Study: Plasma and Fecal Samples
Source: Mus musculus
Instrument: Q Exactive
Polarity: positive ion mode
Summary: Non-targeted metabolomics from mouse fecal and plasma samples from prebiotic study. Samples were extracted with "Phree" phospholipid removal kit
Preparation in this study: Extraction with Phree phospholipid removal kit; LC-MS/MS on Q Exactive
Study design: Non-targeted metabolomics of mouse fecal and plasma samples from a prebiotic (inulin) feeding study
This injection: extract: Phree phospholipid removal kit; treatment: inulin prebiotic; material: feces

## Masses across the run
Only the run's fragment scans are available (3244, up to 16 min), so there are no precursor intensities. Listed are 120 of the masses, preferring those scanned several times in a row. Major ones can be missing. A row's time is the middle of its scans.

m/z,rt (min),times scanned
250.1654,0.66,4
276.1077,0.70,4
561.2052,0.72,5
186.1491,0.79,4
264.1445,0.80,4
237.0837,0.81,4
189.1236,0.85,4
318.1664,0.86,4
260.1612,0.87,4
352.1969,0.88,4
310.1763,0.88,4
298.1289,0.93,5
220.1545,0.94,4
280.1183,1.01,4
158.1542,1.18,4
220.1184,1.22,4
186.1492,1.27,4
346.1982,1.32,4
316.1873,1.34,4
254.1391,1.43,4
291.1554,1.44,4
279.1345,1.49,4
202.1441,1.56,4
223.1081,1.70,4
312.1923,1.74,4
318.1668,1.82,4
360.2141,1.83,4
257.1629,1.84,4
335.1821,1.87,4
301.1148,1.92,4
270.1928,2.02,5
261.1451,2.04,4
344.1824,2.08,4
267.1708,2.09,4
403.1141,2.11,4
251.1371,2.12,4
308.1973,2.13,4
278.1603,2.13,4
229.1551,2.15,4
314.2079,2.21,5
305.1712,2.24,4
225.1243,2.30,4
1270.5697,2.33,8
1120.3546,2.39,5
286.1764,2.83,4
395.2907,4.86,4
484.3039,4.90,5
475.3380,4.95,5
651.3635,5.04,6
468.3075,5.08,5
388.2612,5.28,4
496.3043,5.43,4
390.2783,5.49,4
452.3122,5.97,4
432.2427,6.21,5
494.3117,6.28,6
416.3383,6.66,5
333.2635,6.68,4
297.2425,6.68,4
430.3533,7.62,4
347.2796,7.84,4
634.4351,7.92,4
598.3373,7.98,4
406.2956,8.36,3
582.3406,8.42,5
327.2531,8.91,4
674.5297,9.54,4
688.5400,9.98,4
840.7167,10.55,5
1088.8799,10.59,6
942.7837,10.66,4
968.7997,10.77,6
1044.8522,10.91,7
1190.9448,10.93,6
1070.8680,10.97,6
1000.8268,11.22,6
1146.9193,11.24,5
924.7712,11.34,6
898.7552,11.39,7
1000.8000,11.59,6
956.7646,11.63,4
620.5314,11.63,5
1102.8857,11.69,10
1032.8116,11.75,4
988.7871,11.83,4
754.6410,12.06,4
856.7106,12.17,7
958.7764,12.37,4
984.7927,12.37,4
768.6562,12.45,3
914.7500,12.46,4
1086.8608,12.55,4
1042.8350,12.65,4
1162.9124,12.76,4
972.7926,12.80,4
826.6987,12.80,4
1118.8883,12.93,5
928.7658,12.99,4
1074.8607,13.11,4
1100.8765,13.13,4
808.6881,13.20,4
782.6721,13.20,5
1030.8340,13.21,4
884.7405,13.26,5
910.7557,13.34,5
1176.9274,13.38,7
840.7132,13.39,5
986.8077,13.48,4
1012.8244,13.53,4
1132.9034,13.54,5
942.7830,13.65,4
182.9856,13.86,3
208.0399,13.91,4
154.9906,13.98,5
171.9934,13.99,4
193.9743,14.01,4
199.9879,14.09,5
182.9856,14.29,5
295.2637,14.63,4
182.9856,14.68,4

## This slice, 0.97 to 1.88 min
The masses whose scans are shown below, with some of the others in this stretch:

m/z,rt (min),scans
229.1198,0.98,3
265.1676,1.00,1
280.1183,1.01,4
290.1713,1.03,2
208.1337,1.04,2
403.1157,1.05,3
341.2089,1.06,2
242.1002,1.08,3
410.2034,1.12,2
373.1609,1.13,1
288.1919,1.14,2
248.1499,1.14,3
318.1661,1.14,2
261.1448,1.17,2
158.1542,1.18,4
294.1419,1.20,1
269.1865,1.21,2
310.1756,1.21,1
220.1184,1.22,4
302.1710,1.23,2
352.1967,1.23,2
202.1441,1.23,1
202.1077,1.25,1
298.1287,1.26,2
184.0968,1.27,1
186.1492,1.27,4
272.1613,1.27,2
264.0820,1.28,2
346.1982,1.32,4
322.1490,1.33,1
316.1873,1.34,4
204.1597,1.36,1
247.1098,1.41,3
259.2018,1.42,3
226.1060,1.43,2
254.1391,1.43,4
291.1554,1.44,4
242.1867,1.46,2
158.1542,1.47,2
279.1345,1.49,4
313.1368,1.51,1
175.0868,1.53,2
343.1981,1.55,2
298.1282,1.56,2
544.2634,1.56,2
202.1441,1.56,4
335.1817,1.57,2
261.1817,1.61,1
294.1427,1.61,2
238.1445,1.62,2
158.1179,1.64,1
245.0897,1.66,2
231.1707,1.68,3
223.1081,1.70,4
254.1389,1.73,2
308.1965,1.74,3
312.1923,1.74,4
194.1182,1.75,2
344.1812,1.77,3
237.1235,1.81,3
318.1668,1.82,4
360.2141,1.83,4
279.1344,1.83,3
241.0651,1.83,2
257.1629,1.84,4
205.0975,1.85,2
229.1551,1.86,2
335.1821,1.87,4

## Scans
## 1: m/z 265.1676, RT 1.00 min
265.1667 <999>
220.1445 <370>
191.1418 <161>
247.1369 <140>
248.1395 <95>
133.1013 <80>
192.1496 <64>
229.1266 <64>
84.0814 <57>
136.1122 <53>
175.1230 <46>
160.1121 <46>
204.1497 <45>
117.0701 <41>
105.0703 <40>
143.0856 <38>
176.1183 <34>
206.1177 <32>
C13H21N4O2+; most likely C13H20N4O2 as [M+H]+. No structure assigned. (p = 0.88).
Annotated peaks:
84.0814 = C5H10N+
105.0703 = C8H9+
117.0701 = C9H9+
133.1013 = C10H13+
136.1122 = C9H14N+
143.0856 = C11H11+
160.1121 = C11H14N+
175.1230 = C11H15N2+ (loss of C2H6N2O2)
176.1183 = C10H14N3+ (loss of C3H7NO2)
191.1418 = C11H17N3+•
192.1496 = C11H18N3+ (loss of C2H3NO2)
204.1497 = C12H18N3+ (loss of CH3NO2)
206.1177 = C12H16NO2+ (loss of CH5N3)
220.1445 = C12H18N3O+ (loss of CH3NO)
248.1395 = C13H18N3O2+ (loss of NH3)
265.1667 = C13H21N4O2+ (precursor)

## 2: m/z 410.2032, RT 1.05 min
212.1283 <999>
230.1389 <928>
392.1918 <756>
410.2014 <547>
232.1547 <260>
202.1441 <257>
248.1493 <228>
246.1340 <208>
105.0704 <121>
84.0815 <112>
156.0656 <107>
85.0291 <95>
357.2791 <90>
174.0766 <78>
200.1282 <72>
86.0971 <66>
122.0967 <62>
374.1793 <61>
Best ion formula, uncertain: C17H32NO10+. A better scan would help confirm this. (p = 0.79).
Annotated peaks:
84.0815 = C5H10N+
85.0291 = C4H5O2+
86.0971 = C5H12N+
105.0704 = C8H9+
122.0967 = C8H12N+
156.0656 = C7H10NO3+
174.0766 = C7H12NO4+
200.1282 = C10H18NO3+
202.1441 = C10H20NO3+
212.1283 = C11H18NO3+
230.1389 = C11H20NO4+
232.1547 = C11H22NO4+
246.1340 = C11H20NO5+
248.1493 = C11H22NO5+
392.1918 = C17H30NO9+ (loss of H2O)
410.2014 = C17H32NO10+ (precursor)

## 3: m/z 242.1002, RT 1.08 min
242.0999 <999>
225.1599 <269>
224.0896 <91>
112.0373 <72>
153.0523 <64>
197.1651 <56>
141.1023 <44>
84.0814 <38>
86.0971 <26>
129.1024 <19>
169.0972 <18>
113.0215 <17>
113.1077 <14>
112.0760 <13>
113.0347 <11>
The ion is C9H17NNaO5+.

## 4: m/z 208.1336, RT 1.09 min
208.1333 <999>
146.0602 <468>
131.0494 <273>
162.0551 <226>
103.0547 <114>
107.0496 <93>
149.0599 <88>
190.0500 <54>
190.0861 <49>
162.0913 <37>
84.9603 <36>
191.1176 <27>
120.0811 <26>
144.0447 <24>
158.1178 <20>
Best ion formula, uncertain: C12H18NO2+. (p = 0.74).
Annotated peaks:
103.0547 = C8H7+
107.0496 = C7H7O+
120.0811 = C8H10N+ (loss of C4H8O2)
131.0494 = C9H7O+
146.0602 = C9H8NO+
149.0599 = C9H9O2+ (loss of C3H9N)
158.1178 = C8H16NO2+ (loss of C4H2)
162.0913 = C10H12NO+ (loss of C2H6O)
208.1333 = C12H18NO2+ (precursor)

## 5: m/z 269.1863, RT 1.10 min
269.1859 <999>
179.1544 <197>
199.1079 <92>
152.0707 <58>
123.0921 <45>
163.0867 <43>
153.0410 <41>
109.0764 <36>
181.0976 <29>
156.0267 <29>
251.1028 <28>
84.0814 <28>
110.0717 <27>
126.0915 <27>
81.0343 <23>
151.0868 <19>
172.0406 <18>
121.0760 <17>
Candidate ion formulas, none certain: C14H25N2O3+ 0.81. Top candidate: [M+H]+ of C14H24N2O3. Under C14H25N2O3+: fragments: 199.1079 C9H15N2O3+, 181.0976 C9H13N2O2+, 179.1544 C11H19N2+, 152.0707 C8H10NO2+, 151.0868 C8H11N2O+, 126.0915 C7H12NO+, 123.0921 C7H11N2+, 121.0760 C7H9N2+, 109.0764 C6H9N2+, 84.0814 C5H10N+, 81.0343 C5H5O+. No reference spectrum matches.

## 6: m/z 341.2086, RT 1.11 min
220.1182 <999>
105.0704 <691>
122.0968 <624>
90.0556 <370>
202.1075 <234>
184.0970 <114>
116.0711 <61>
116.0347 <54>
Low-mass fragments fit 122.0968 C8H12N+, 116.0711 C5H10NO2+, 116.0347 C4H6NO3+, 105.0704 C8H9+, 90.0556 C3H8NO2+. Candidate ion formulas, none certain: C17H29N2O5+ 0.18. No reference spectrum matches.

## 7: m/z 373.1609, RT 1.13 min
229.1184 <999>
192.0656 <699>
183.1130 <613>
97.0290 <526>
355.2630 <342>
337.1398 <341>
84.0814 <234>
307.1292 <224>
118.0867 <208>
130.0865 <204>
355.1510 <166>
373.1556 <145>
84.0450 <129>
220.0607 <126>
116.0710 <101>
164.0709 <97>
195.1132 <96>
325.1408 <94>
Best ion formula, uncertain: C16H25N2O8+. (p = 0.80).
Annotated peaks:
84.0450 = C4H6NO+
84.0814 = C5H10N+
97.0290 = C5H5O2+
116.0710 = C5H10NO2+
118.0867 = C5H12NO2+
130.0865 = C6H12NO2+
164.0709 = C9H10NO2+
183.1130 = C9H15N2O2+
192.0656 = C10H10NO3+
195.1132 = C10H15N2O2+
229.1184 = C10H17N2O4+
307.1292 = C15H19N2O5+
325.1408 = C15H21N2O6+ (loss of CH4O2)
337.1398 = C16H21N2O6+ (loss of 2 H2O)
355.1510 = C16H23N2O7+ (loss of H2O)

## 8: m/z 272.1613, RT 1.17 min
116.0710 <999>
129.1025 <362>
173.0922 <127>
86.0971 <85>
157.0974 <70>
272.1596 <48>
Best ion formula, uncertain: C12H22N3O4+. (p = 0.79).
Annotated peaks:
86.0971 = C5H12N+
116.0710 = C5H10NO2+
129.1025 = C6H13N2O+
157.0974 = C7H13N2O2+
173.0922 = C7H13N2O3+ (loss of C5H9NO)
272.1596 = C12H22N3O4+ (precursor)

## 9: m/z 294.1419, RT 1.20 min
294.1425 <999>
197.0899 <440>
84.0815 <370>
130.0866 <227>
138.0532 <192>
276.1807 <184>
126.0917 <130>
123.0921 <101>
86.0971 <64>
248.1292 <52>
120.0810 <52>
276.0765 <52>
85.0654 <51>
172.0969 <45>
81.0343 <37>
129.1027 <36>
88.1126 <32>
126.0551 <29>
C12H21N3NaO4+; most likely C12H21N3O4 as [M+Na]+. No structure assigned. (p = 0.96).
Possible structures for C12H21N3O4 [M+Na]+ (probability):
Gly-Val-Pro, CC(C)C(NC(=O)CN)C(=O)N1CCCC1C(=O)O 0.44
not listed 0.56
Annotated peaks:
81.0343 = C5H5O+
84.0815 = C5H10N+
85.0654 = C5H9O+
86.0971 = C5H12N+
88.1126 = C5H14N+
120.0810 = C8H10N+
123.0921 = C7H11N2+
126.0551 = C6H8NO2+
126.0917 = C7H12NO+
129.1027 = C6H13N2O+
130.0866 = C6H12NO2+
138.0532 = C5H9NNaO2+
172.0969 = C8H14NO3+
197.0899 = C7H14N2NaO3+ (loss of C5H7NO)
294.1425 = C12H21N3NaO4+ (precursor)

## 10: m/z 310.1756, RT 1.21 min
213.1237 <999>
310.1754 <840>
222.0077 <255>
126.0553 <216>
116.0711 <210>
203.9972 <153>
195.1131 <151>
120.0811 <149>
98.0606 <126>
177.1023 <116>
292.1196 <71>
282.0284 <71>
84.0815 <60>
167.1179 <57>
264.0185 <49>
Likely Pro-Pro-Pro, O=C(O)C1CCCN1C(=O)C1CCCN1C(=O)C1CCCN1 or a close isomer (C15H23N3O4, [M+H]+). (p = 0.74). Class: Polypeptides.
Annotated peaks:
84.0815 = C5H10N+
98.0606 = C5H8NO+
116.0711 = C5H10NO2+
120.0811 = C8H10N+
126.0553 = C6H8NO2+
167.1179 = C9H15N2O+
177.1023 = C10H13N2O+
195.1131 = C10H15N2O2+
213.1237 = C10H17N2O3+ (loss of C5H7NO)
310.1754 = C15H24N3O4+ (precursor)

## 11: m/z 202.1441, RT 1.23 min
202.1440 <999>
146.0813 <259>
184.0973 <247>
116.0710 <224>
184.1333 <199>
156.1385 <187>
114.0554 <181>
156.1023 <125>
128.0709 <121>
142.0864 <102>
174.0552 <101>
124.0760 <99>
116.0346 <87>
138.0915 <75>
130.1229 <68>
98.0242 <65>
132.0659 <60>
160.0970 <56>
C10H20NO3+; most likely C10H19NO3 as [M+H]+. No structure assigned. (p = 0.73).
Annotated peaks:
98.0242 = C4H4NO2+
114.0554 = C5H8NO2+ (loss of C5H12O)
116.0346 = C4H6NO3+ (loss of C6H14)
116.0710 = C5H10NO2+ (loss of C5H10O)
124.0760 = C7H10NO+
128.0709 = C6H10NO2+ (loss of C4H10O)
130.1229 = C7H16NO+ (loss of C3H4O2)
132.0659 = C5H10NO3+ (loss of C5H10)
138.0915 = C8H12NO+
142.0864 = C7H12NO2+ (loss of C3H8O)
146.0813 = C6H12NO3+ (loss of C4H8)
156.1023 = C8H14NO2+ (loss of C2H6O)
156.1385 = C9H18NO+ (loss of CH2O2)
160.0970 = C7H14NO3+ (loss of C3H6)
184.1333 = C10H18NO2+ (loss of H2O)
202.1440 = C10H20NO3+ (precursor)

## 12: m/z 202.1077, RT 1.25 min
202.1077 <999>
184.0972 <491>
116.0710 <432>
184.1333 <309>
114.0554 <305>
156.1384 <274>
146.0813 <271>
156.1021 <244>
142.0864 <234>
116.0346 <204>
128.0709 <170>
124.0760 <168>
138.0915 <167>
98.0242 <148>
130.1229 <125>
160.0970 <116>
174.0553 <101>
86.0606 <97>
The ion is C9H16NO4+. (p = 1.00).
Possible structures for C9H17NO5 [M+H-H2O]+ (probability):
pantothenic acid, CC(C)(CO)C(O)C(=O)NCCC(=O)O 0.11
not listed 0.89
Annotated peaks:
86.0606 = C4H8NO+
98.0242 = C4H4NO2+
114.0554 = C5H8NO2+ (loss of C4H8O2)
116.0346 = C4H6NO3+ (loss of C5H10O)
116.0710 = C5H10NO2+ (loss of C4H6O2)
124.0760 = C7H10NO+ (loss of C2H6O3)
128.0709 = C6H10NO2+ (loss of C3H6O2)
130.1229 = C7H16NO+ (loss of C2O3)
138.0915 = C8H12NO+ (loss of CH2O2 + H2O)
142.0864 = C7H12NO2+ (loss of C2H4O2)
146.0813 = C6H12NO3+ (loss of C3H4O)
156.1021 = C8H14NO2+ (loss of CH2O2)
160.0970 = C7H14NO3+ (loss of C2H2O)
184.0972 = C9H14NO3+ (loss of H2O)
202.1077 = C9H16NO4+ (precursor)

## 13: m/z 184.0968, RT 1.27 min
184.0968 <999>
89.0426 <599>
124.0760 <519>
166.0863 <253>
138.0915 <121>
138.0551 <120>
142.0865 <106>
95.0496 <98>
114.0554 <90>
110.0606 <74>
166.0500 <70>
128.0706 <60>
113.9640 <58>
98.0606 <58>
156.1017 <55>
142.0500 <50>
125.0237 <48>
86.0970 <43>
The ion is C9H14NO3+. (p = 1.00).
Annotated peaks:
86.0970 = C5H12N+ (loss of C4H2O3)
95.0496 = C6H7O+ (loss of C3H7NO2)
98.0606 = C5H8NO+ (loss of C4H6O2)
110.0606 = C6H8NO+ (loss of C3H6O2)
114.0554 = C5H8NO2+ (loss of C4H6O)
124.0760 = C7H10NO+ (loss of C2H4O2)
125.0237 = C6H5O3+ (loss of C3H9N)
128.0706 = C6H10NO2+ (loss of C3H4O)
138.0551 = C7H8NO2+ (loss of C2H6O)
138.0915 = C8H12NO+ (loss of CH2O2)
142.0500 = C6H8NO3+ (loss of C3H6)
142.0865 = C7H12NO2+ (loss of C2H2O)
156.1017 = C8H14NO2+ (loss of CO)
166.0863 = C9H12NO2+ (loss of H2O)
184.0968 = C9H14NO3+ (precursor)

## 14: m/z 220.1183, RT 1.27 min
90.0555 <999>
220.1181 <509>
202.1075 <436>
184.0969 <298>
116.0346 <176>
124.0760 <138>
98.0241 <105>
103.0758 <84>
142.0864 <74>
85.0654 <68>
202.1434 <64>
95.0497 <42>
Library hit: pantothenic acid; C9H17NO5; [M+H]+; CC(C)(CO)C(O)C(=O)NCCC(=O)O. Regioisomers cannot be ruled out by MS2.
Annotated peaks:
85.0654 = C5H9O+
90.0555 = C3H8NO2+
95.0497 = C6H7O+
98.0241 = C4H4NO2+
103.0758 = C5H11O2+
116.0346 = C4H6NO3+
124.0760 = C7H10NO+
142.0864 = C7H12NO2+ (loss of C2H6O3)
184.0969 = C9H14NO3+ (loss of 2 H2O)
202.1075 = C9H16NO4+ (loss of H2O)
220.1181 = C9H18NO5+ (precursor)

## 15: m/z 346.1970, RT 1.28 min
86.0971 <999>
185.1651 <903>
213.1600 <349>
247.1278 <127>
C15H28N3O6+; most likely C15H27N3O6 as [M+H]+. No structure assigned. (p = 1.00). Class: Polypeptides.
Annotated peaks:
86.0971 = C5H12N+
185.1651 = C10H21N2O+
213.1600 = C11H21N2O2+

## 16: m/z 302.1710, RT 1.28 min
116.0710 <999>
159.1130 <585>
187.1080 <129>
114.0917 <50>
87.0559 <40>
Likely Ser-Val-Pro, CC(C)C(NC(=O)C(N)CO)C(=O)N1CCCC1C(=O)O or a close isomer (C13H23N3O5, [M+H]+). (p = 0.72). Class: Carboxylic acids and derivatives.
Annotated peaks:
87.0559 = C3H7N2O+
114.0917 = C6H12NO+
116.0710 = C5H10NO2+
159.1130 = C7H15N2O2+
187.1080 = C8H15N2O3+

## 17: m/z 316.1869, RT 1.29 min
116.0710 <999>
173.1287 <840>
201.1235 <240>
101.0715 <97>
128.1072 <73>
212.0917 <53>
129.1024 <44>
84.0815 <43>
C14H26N3O5+; most likely C14H25N3O5 as [M+H]+. No structure assigned. (p = 0.99). Class: Carboxylic acids and derivatives.
Possible structures for C14H25N3O5 [M+H]+ (probability):
Thr-Val-Pro, CC(C)C(NC(=O)C(N)C(C)O)C(=O)N1CCCC1C(=O)O 0.29
Val-Thr-Pro, CC(C)C(N)C(=O)NC(C(=O)N1CCCC1C(=O)O)C(C)O 0.05
Leu-Ser-Pro, CC(C)CC(N)C(=O)NC(CO)C(=O)N1CCCC1C(=O)O 0.04
Ser-Leu-Pro, CC(C)CC(NC(=O)C(N)CO)C(=O)N1CCCC1C(=O)O 0.04
not listed 0.58
Annotated peaks:
84.0815 = C5H10N+
101.0715 = C4H9N2O+
116.0710 = C5H10NO2+
128.1072 = C7H14NO+
129.1024 = C6H13N2O+
173.1287 = C8H17N2O2+
201.1235 = C9H17N2O3+
212.0917 = C10H14NO4+

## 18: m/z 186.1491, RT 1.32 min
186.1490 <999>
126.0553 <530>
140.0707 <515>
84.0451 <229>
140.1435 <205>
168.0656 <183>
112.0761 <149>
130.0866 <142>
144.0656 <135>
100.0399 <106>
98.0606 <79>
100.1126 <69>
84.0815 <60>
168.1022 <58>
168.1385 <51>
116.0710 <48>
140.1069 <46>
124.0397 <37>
C10H20NO2+; most likely C10H19NO2 as [M+H]+. No structure assigned.

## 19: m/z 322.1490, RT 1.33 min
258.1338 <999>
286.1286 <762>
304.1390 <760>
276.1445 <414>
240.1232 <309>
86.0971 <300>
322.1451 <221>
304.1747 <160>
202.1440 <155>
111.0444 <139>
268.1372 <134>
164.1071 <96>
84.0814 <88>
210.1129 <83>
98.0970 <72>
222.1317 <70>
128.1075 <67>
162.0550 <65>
C13H24NO8+; most likely C13H23NO8 as [M+H]+. No structure assigned. (p = 0.97). Class: Carboxylic acids and derivatives.
Annotated peaks:
84.0814 = C5H10N+
86.0971 = C5H12N+
98.0970 = C6H12N+
111.0444 = C6H7O2+
128.1075 = C7H14NO+
162.0550 = C9H8NO2+
164.1071 = C10H14NO+
202.1440 = C10H20NO3+
210.1129 = C11H16NO3+
240.1232 = C12H18NO4+
258.1338 = C12H20NO5+ (loss of CH2O2 + H2O)
276.1445 = C12H22NO6+ (loss of CH2O2)
286.1286 = C13H20NO6+ (loss of 2 H2O)
304.1390 = C13H22NO7+ (loss of H2O)

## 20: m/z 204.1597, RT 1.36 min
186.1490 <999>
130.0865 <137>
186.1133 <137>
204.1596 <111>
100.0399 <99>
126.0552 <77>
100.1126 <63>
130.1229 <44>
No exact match. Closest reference: a known compound, CCCC(C)NC(C=O)C(O)C(O)C(O)CO ([M+H]+ 250.1649), shifted by -46.0055 (-CH2O2). Likely C10H21NO3, observed as [M+H]+. The scaffold is a hypothesis.
Annotated peaks:
130.1229 = C7H16NO+ (loss of C3H6O2)
186.1490 = C10H20NO2+ (loss of H2O)
204.1596 = C10H22NO3+ (precursor)

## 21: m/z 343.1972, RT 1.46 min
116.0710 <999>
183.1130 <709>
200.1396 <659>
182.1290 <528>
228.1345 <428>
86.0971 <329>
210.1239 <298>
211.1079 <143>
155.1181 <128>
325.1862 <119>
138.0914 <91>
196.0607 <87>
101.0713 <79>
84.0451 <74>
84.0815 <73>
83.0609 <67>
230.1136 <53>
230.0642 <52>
C15H27N4O5+; most likely C15H26N4O5 as [M+H]+. No structure assigned. (p = 0.99).
Annotated peaks:
83.0609 = C4H7N2+
84.0451 = C4H6NO+
84.0815 = C5H10N+
86.0971 = C5H12N+
101.0713 = C4H9N2O+
116.0710 = C5H10NO2+
138.0914 = C8H12NO+
155.1181 = C8H15N2O+
182.1290 = C9H16N3O+
183.1130 = C9H15N2O2+
196.0607 = C9H10NO4+
200.1396 = C9H18N3O2+
210.1239 = C10H16N3O2+
211.1079 = C10H15N2O3+
228.1345 = C10H18N3O3+
230.1136 = C9H16N3O4+

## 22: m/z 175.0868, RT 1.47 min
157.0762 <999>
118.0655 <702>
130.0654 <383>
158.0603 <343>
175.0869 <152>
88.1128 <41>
C10H11N2O+; most likely C10H10N2O as [M+H]+. No structure assigned. (p = 0.99).
Possible structures for C10H10N2O [M+H]+ (probability):
2-amino-1-(1H-indol-3-yl)ethanone, NCC(=O)c1c[nH]c2ccccc12 0.33
not listed 0.67
Annotated peaks:
118.0655 = C8H8N+ (loss of C2H3NO)
130.0654 = C9H8N+ (loss of CH3NO)
157.0762 = C10H9N2+ (loss of H2O)
158.0603 = C10H8NO+ (loss of NH3)
175.0869 = C10H11N2O+ (precursor)

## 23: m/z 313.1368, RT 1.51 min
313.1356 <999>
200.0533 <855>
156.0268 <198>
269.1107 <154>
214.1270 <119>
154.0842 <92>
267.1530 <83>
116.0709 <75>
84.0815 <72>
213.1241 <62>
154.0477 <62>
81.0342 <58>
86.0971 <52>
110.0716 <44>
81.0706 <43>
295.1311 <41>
Low-mass fragments fit 116.0709 C5H10NO2+, 110.0716 C5H8N3+, 86.0971 C5H12N+, 84.0815 C5H10N+, 81.0706 C6H9+, 81.0342 C5H5O+. No confident formula. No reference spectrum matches.

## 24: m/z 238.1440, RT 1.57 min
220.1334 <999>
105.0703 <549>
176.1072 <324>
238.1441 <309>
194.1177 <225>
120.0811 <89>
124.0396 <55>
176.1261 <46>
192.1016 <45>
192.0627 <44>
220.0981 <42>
C13H20NO3+; most likely C13H19NO3 as [M+H]+. No structure assigned. (p = 0.98).
Annotated peaks:
105.0703 = C8H9+
120.0811 = C8H10N+
124.0396 = C6H6NO2+
176.1072 = C11H14NO+ (loss of C2H6O2)
192.1016 = C11H14NO2+ (loss of C2H6O)
194.1177 = C11H16NO2+ (loss of C2H4O)
220.1334 = C13H18NO2+ (loss of H2O)
238.1441 = C13H20NO3+ (precursor)

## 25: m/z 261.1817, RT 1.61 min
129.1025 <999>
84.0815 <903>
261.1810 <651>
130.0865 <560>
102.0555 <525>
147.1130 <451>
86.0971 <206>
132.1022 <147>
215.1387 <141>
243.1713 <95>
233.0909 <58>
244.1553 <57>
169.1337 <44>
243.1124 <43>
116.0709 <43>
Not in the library, but it fragments like H-Lys-Leu-OH (CC(C)CC(NC(=O)C(N)CCCCN)C(=O)O) offset by +0.9840 = +O -HN. Likely C12H24N2O4, observed as [M+H]+. The formula is firmer than the structure.
Annotated peaks:
84.0815 = C5H10N+
86.0971 = C5H12N+
102.0555 = C4H8NO2+
129.1025 = C6H13N2O+
130.0865 = C6H12NO2+
132.1022 = C6H14NO2+
147.1130 = C6H15N2O2+
243.1713 = C12H23N2O3+ (loss of H2O)
244.1553 = C12H22NO4+ (loss of NH3)
261.1810 = C12H25N2O4+ (precursor)

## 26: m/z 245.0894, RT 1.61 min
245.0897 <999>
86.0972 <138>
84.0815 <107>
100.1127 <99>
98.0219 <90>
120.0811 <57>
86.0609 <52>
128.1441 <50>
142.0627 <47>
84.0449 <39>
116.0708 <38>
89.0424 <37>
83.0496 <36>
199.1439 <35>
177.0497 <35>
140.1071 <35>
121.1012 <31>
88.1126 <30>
C11H14N2NaO3+; most likely C11H14N2O3 as [M+Na]+. No structure assigned. (p = 0.95). Class: Carboxylic acids and derivatives.
Possible structures for C11H14N2O3 [M+Na]+ (probability):
Glycyl-phenylalanine, NCC(=O)NC(Cc1ccccc1)C(=O)O 0.19
not listed 0.81
Annotated peaks:
83.0496 = C5H7O+
84.0449 = C4H6NO+
84.0815 = C5H10N+
86.0609 = C4H8NO+
86.0972 = C5H12N+
98.0219 = C2H5NNaO2+
116.0708 = C5H10NO2+
120.0811 = C8H10N+
121.1012 = C9H13+
140.1071 = C8H14NO+
142.0627 = C8H9NNa+
245.0897 = C11H14N2NaO3+ (precursor)

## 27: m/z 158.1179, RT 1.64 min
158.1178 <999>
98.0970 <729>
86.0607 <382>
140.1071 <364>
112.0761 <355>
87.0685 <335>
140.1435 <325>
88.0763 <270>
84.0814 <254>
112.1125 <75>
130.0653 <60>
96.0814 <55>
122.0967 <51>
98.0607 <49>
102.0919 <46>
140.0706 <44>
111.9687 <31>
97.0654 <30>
C8H16NO2+; most likely C8H15NO2 as [M+H]+. No structure assigned. (p = 0.84).
Annotated peaks:
84.0814 = C5H10N+ (loss of C3H6O2)
86.0607 = C4H8NO+ (loss of C4H8O)
88.0763 = C4H10NO+ (loss of C4H6O)
96.0814 = C6H10N+ (loss of C2H6O2)
97.0654 = C6H9O+ (loss of C2H7NO)
98.0607 = C5H8NO+ (loss of C3H8O)
98.0970 = C6H12N+ (loss of C2H4O2)
102.0919 = C5H12NO+ (loss of C3H4O)
112.0761 = C6H10NO+ (loss of C2H6O)
112.1125 = C7H14N+ (loss of CH2O2)
122.0967 = C8H12N+ (loss of 2 H2O)
140.1071 = C8H14NO+ (loss of H2O)
158.1178 = C8H16NO2+ (precursor)

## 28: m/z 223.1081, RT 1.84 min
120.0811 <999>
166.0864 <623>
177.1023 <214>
This mass peaks at the same time as that of scan 26, and together they fit one molecule, C11H14N2O3, as [M+Na]+ there and [M+H]+ here. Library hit: Glycyl-L-phenylalanine; C11H14N2O3; [M+H]+; NCC(=O)NC(Cc1ccccc1)C(=O)O.
Annotated peaks:
120.0811 = C8H10N+ phenylalanine immonium
166.0864 = C9H12NO2+ (loss of C2H3NO)
177.1023 = C10H13N2O+ (loss of CH2O2)

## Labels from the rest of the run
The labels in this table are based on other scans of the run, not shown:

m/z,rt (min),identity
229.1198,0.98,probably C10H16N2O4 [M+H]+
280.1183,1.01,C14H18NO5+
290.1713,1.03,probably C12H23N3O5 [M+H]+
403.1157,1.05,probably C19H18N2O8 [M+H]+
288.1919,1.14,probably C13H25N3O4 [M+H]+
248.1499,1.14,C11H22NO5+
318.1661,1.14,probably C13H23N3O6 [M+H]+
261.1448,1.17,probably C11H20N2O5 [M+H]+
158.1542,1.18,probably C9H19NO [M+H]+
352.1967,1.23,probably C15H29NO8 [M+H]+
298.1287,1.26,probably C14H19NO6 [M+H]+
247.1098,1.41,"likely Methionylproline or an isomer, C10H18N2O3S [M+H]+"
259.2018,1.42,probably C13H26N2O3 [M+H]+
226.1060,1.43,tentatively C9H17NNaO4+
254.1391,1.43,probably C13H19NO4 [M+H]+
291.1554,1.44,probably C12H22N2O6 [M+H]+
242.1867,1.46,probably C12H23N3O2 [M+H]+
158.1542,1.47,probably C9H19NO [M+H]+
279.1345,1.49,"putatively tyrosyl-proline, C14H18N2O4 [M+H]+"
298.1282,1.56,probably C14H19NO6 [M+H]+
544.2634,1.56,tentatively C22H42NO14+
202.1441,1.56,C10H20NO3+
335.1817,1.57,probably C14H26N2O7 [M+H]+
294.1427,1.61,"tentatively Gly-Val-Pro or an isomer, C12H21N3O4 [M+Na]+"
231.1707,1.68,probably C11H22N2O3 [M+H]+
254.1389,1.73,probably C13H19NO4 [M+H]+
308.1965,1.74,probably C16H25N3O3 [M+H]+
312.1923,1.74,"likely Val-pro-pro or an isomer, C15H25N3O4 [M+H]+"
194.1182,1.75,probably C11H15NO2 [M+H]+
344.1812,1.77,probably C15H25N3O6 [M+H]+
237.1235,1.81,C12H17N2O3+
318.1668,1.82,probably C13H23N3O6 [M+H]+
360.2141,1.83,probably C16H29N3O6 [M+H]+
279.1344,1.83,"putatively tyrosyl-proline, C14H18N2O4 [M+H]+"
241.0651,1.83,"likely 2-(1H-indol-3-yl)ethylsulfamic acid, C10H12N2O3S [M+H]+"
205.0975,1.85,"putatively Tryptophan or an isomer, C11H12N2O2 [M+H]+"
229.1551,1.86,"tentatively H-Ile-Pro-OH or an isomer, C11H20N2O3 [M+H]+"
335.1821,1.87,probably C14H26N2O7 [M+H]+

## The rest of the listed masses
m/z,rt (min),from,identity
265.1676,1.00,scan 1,probably C13H20N4O2 [M+H]+
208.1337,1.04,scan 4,tentatively C12H18NO2+
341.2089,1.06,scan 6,not assigned
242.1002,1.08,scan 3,probably C9H17NNaO5+
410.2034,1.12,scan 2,tentatively C17H32NO10+
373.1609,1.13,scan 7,tentatively C16H25N2O8+
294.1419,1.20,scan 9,probably C12H21N3O4 [M+Na]+
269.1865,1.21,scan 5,not assigned
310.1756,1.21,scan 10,"likely Pro-Pro-Pro or an isomer, C15H23N3O4 [M+H]+"
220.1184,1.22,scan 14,"putatively pantothenic acid, C9H17NO5 [M+H]+"
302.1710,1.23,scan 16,"likely Ser-Val-Pro or an isomer, C13H23N3O5 [M+H]+"
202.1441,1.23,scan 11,probably C10H19NO3 [M+H]+
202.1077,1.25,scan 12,C9H16NO4+
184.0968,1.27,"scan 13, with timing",probably [M+H-2H2O]+ of the molecule that gives 220.1184 (putatively pantothenic acid)
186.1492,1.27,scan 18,probably C10H19NO2 [M+H]+
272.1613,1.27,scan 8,tentatively C12H22N3O4+
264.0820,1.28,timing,probably [M+2Na-H]+ of the molecule that gives 220.1184 (putatively pantothenic acid)
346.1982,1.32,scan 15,probably C15H27N3O6 [M+H]+
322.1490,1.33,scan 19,probably C13H23NO8 [M+H]+
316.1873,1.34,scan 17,probably C14H25N3O5 [M+H]+
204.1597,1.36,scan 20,probably C10H21NO3 [M+H]+
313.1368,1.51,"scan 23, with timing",probably [M+Na]+ of the molecule that gives 291.1554 (C12H22N2O6)
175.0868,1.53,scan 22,probably C10H10N2O [M+H]+
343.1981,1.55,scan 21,probably C15H26N4O5 [M+H]+
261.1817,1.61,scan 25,probably C12H24N2O4 [M+H]+
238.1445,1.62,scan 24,probably C13H19NO3 [M+H]+
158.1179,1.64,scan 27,probably C8H15NO2 [M+H]+
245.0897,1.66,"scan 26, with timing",probably [M+Na]+ of the molecule that gives 223.1081 (putatively Glycyl-L-phenylalanine)
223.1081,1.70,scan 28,"putatively Glycyl-L-phenylalanine, C11H14N2O3 [M+H]+"
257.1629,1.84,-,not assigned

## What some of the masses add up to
- At 1.22 min, 3 masses probably come from one molecule, putatively pantothenic acid (C9H17NO5): 220.1184 [M+H]+, 184.0968 [M+H-2H2O]+ and 264.0820 [M+2Na-H]+.
- At 1.44 min, 2 masses probably come from one molecule, C12H22N2O6: 291.1554 [M+H]+ and 313.1368 [M+Na]+.
- At 1.70 min, 2 masses probably come from one molecule, putatively Glycyl-L-phenylalanine (C11H14N2O3): 223.1081 [M+H]+ and 245.0897 [M+Na]+.